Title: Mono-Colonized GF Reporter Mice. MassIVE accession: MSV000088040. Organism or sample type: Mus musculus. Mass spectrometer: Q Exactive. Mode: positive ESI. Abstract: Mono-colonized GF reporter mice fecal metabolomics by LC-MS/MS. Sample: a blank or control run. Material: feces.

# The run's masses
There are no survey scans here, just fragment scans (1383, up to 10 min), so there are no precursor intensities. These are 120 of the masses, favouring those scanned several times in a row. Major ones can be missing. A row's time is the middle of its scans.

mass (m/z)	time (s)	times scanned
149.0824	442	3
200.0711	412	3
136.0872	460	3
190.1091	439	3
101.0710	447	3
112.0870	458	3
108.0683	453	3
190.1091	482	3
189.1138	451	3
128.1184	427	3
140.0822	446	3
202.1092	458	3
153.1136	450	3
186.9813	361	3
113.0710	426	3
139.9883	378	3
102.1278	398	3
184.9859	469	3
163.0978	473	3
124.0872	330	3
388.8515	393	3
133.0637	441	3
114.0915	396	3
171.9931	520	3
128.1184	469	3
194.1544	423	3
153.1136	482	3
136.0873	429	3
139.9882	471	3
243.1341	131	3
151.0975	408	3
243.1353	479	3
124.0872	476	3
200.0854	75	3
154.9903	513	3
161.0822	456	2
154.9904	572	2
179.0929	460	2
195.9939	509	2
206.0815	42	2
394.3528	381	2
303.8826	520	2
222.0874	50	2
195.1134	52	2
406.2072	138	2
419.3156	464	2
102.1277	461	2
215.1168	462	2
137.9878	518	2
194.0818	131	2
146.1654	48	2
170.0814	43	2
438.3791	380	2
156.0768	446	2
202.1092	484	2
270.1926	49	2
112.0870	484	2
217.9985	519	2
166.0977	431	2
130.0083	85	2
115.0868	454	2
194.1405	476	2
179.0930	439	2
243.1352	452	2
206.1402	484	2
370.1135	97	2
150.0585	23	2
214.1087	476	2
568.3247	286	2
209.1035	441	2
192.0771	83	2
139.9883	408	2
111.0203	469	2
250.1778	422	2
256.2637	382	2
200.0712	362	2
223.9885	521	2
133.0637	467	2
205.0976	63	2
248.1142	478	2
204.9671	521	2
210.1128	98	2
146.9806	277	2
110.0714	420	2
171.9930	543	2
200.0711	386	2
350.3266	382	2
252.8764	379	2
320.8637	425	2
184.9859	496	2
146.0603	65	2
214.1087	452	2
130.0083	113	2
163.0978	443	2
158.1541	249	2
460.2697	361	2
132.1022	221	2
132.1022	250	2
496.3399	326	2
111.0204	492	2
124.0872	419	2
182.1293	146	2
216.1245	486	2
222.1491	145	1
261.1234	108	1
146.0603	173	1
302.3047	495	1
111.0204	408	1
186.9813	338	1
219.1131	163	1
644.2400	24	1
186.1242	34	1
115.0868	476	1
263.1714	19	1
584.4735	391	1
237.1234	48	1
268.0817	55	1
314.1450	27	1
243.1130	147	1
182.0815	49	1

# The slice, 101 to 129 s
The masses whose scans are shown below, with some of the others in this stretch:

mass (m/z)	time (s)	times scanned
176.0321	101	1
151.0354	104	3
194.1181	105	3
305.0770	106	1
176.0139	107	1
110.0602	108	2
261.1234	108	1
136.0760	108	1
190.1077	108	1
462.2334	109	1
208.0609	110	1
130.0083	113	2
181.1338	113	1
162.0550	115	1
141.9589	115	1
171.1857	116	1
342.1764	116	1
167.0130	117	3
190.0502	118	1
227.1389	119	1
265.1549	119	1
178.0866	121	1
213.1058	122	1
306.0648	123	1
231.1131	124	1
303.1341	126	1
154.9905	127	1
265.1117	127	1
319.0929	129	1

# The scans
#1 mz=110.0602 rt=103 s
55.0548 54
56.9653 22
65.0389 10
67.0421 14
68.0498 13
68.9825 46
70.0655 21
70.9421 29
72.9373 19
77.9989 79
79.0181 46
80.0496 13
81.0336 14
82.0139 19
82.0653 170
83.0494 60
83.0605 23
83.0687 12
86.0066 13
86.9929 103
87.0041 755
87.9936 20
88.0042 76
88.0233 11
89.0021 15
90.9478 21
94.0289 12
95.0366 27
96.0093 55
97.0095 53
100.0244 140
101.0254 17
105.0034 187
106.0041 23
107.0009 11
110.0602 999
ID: Tentative composition C6H8NO+. This scan alone may not settle the call. Much of the strong signal is not assigned to this ion.

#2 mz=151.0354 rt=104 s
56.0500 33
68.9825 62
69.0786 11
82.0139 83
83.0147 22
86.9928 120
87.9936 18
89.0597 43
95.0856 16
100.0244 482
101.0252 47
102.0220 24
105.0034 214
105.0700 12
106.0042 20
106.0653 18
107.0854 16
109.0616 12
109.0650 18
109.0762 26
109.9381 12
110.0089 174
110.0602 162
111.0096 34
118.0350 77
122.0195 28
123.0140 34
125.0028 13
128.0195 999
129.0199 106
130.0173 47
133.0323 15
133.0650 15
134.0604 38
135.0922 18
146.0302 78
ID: Probably not a sample metabolite as such: magnesium adduct ion, MgC5H7N2O2+. Confidence 0.79.

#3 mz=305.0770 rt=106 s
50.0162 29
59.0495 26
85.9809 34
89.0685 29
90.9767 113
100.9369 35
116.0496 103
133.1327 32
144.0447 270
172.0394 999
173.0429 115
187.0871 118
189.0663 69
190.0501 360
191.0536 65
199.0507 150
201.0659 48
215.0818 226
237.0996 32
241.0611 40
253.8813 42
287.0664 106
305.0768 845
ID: [M+H]+ of C14H12N2O6; a weak lead is 2-(2-oxo-1,2-dihydroquinoline-4-carboxamido)succinic acid, O=C(O)CC(NC(=O)c1cc(O)nc2ccccc12)C(=O)O or something close to it. Confidence 0.50. Likely class: Carboxylic acids and derivatives.
Structure candidates for C14H12N2O6 [M+H]+, most likely first:
  2-(2-oxo-1,2-dihydroquinoline-4-carboxamido)succinic acid, O=C(O)CC(NC(=O)c1cc(O)nc2ccccc12)C(=O)O 30%
  other 70%
Peak formulas, by exact mass:
  305.0768 C14H13N2O6+ precursor
  287.0664 C14H11N2O5+ loss of H2O
  241.0611 C13H9N2O3+ loss of CH2O2 + H2O
  215.0818 C12H11N2O2+ loss of C2H2O4
  201.0659 C11H9N2O2+
  199.0507 C11H7N2O2+
  190.0501 C10H8NO3+
  189.0663 C10H9N2O2+
  187.0871 C11H11N2O+
  172.0394 C10H6NO2+
  144.0447 C9H6NO+
  116.0496 C8H6N+

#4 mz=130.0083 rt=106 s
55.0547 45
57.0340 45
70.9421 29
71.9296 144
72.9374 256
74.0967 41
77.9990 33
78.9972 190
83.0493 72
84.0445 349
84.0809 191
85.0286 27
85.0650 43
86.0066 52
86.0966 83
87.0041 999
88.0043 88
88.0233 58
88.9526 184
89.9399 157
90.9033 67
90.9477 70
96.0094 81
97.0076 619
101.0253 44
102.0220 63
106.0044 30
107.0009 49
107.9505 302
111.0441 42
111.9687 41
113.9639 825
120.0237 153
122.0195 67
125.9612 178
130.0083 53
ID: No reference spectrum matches. No formula scored well.

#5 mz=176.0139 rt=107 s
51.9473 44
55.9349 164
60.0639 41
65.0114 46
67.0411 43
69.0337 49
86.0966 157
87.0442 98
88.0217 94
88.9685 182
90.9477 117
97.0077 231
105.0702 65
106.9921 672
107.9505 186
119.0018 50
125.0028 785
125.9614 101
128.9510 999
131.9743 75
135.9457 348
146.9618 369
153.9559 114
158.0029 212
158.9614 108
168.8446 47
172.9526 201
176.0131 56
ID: Reads as inorganic or metal-containing ion. This scan alone may not settle the call. Confidence 0.78.

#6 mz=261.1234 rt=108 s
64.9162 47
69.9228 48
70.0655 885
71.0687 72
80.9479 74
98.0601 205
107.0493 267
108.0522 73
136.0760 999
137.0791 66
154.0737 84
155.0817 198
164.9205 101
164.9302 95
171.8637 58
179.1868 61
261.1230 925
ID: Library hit: cyclo(tyrosyl-prolyl); C14H16N2O3; [M+H]+; N12CCCC1C(O)=NC(Cc1ccc(O)cc1)C2=O.
Peak formulas, by exact mass:
  261.1230 C14H17N2O3+ precursor
  155.0817 C7H11N2O2+ (piece *C1N=C(O)C2CCCN2C1=O)
  136.0760 C8H10NO+ tyrosine immonium
  107.0493 C7H7O+ hydroxybenzyl
  98.0601 C5H8NO+
  70.0655 C4H8N+ pyrrolinium (proline/pyrrolidine immonium)

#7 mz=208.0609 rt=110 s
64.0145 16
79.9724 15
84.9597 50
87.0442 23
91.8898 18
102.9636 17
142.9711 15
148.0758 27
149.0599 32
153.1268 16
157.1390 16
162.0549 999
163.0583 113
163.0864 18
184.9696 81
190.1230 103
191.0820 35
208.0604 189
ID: Tentative composition C10H10NO4+. The call may need more than this one scan. Confidence 0.83.
Peak formulas, by exact mass:
  208.0604 C10H10NO4+ precursor
  162.0549 C9H8NO2+ loss of CH2O2

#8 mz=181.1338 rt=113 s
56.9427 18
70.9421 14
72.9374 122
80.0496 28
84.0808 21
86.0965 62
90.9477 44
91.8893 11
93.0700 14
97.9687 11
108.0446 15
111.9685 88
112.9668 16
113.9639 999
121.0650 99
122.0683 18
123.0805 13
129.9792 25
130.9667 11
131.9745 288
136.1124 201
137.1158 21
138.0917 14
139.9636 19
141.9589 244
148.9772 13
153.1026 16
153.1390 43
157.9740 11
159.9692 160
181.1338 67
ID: Tentative composition C10H17N2O+. The call may need more than this one scan. Much of the strong signal is not assigned to this ion.

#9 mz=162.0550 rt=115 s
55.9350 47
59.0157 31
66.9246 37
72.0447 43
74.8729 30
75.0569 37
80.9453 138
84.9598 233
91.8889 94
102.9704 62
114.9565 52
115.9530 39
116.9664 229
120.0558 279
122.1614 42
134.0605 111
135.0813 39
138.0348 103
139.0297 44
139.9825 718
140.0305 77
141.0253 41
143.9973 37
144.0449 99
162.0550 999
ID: Tentative composition C9H8NO2+. May be an in-source fragment. Much of the strong signal is not assigned to this ion.

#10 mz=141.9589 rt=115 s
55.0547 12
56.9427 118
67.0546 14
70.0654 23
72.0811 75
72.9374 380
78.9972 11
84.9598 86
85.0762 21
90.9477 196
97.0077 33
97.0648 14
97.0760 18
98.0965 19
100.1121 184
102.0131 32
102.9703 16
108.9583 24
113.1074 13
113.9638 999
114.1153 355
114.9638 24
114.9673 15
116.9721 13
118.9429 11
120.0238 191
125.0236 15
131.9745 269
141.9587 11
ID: Reads as inorganic or metal-containing ion. Confidence 0.80.

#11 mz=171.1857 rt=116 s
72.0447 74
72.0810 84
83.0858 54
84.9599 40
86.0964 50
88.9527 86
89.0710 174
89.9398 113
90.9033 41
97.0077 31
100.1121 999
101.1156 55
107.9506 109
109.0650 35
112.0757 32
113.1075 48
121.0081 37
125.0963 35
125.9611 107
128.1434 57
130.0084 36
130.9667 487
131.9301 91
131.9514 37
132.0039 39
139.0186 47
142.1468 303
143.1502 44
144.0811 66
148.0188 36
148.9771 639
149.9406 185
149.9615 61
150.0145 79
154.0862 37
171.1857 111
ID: C10H23N2+; most likely C10H22N2 as [M+H]+. No structure assigned. Much of the strong signal is not assigned to this ion.

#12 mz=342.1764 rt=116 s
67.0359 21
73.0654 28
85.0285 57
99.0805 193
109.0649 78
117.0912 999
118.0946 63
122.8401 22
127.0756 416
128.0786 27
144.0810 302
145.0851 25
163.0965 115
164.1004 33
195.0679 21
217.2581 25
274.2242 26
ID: The ion is C13H28NO9+. Confidence 0.99.
Peak formulas, by exact mass:
  163.0965 C7H15O4+
  127.0756 C7H11O2+
  117.0912 C6H13O2+
  109.0649 C7H9O+
  99.0805 C6H11O+
  85.0285 C4H5O2+

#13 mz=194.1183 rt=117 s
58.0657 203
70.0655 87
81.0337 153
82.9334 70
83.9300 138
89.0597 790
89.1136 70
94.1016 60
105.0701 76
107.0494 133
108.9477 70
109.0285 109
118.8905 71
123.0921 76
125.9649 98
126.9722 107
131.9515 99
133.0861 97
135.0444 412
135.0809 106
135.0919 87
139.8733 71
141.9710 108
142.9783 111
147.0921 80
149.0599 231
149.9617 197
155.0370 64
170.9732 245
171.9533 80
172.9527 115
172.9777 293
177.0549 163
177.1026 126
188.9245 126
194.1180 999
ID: Tentative composition C11H16NO2+.

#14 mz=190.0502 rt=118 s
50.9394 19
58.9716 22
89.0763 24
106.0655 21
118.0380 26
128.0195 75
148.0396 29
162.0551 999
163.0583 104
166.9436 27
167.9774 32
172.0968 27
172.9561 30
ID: Tentatively Kynurenic acid, O=C(O)c1cc(=O)c2ccccc2[nH]1 (C10H7NO3, [M+H]+). Confidence 0.54. Likely class: Quinolines and derivatives.
Structure candidates for C10H7NO3 [M+H]+, most likely first:
  Kynurenic acid, O=C(O)c1cc(=O)c2ccccc2[nH]1 54%
  8-hydroxy-2-quinolinecarboxylic acid, O=C(O)c1ccc2cccc(O)c2n1 5%
  other 41%
Peak formulas, by exact mass:
  162.0551 C9H8NO2+ loss of CO

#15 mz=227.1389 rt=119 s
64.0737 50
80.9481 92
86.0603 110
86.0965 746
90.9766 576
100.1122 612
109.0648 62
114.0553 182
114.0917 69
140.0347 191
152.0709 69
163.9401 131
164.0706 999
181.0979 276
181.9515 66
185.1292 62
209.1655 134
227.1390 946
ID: Tentative composition C11H19N2O3+. The call may need more than this one scan. Confidence 0.79.
Peak formulas, by exact mass:
  227.1390 C11H19N2O3+ precursor
  185.1292 C9H17N2O2+ loss of C2H2O
  181.0979 C9H13N2O2+ loss of C2H6O
  164.0706 C9H10NO2+
  152.0709 C8H10NO2+ loss of C3H9NO
  140.0347 C6H6NO3+ loss of C5H13N
  114.0917 C6H12NO+
  114.0553 C5H8NO2+
  109.0648 C7H9O+
  100.1122 C6H14N+
  86.0965 C5H12N+
  86.0603 C4H8NO+

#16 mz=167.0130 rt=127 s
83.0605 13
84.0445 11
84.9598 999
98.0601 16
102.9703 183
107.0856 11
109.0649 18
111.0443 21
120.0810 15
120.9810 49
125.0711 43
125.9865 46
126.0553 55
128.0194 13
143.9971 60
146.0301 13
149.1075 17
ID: Reads as inorganic or metal-containing ion. Confidence 0.80.

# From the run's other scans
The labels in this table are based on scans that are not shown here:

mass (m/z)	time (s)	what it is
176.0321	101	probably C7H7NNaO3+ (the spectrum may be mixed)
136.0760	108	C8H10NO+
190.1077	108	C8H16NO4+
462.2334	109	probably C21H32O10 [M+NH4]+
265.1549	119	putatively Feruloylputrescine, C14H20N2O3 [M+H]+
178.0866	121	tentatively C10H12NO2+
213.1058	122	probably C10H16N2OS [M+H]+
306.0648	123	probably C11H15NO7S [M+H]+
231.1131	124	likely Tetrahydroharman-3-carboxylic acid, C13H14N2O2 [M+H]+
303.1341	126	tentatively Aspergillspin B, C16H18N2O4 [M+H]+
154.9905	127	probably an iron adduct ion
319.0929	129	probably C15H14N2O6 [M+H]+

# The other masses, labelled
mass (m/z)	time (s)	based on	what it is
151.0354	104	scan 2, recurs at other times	probably a magnesium adduct ion (perhaps background, or a peak's tail)
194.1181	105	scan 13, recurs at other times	tentatively C11H16NO2+ (perhaps background, or a peak's tail)
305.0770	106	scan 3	tentatively 2-(2-oxo-1,2-dihydroquinoline-4-carboxamido)succinic acid or an isomer, C14H12N2O6 [M+H]+
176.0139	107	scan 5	probably an inorganic or metal-containing ion
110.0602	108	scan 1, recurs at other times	tentatively C6H8NO+ (the spectrum may be mixed) (perhaps background, or a peak's tail)
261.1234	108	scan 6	putatively cyclo(tyrosyl-prolyl), C14H16N2O3 [M+H]+
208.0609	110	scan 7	tentatively C10H10NO4+
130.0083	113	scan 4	unknown
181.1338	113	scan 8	tentatively C10H17N2O+ (the spectrum may be mixed)
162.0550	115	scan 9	tentatively C9H8NO2+ (the spectrum may be mixed)
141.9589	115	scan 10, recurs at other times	probably an inorganic or metal-containing ion (perhaps background, or a peak's tail)
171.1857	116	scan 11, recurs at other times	probably C10H22N2 [M+H]+ (the spectrum may be mixed) (perhaps background, or a peak's tail)
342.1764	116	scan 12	C13H28NO9+
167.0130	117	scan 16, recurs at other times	probably an inorganic or metal-containing ion (perhaps background, or a peak's tail)
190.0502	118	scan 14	tentatively Kynurenic acid, C10H7NO3 [M+H]+
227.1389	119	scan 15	tentatively C11H19N2O3+
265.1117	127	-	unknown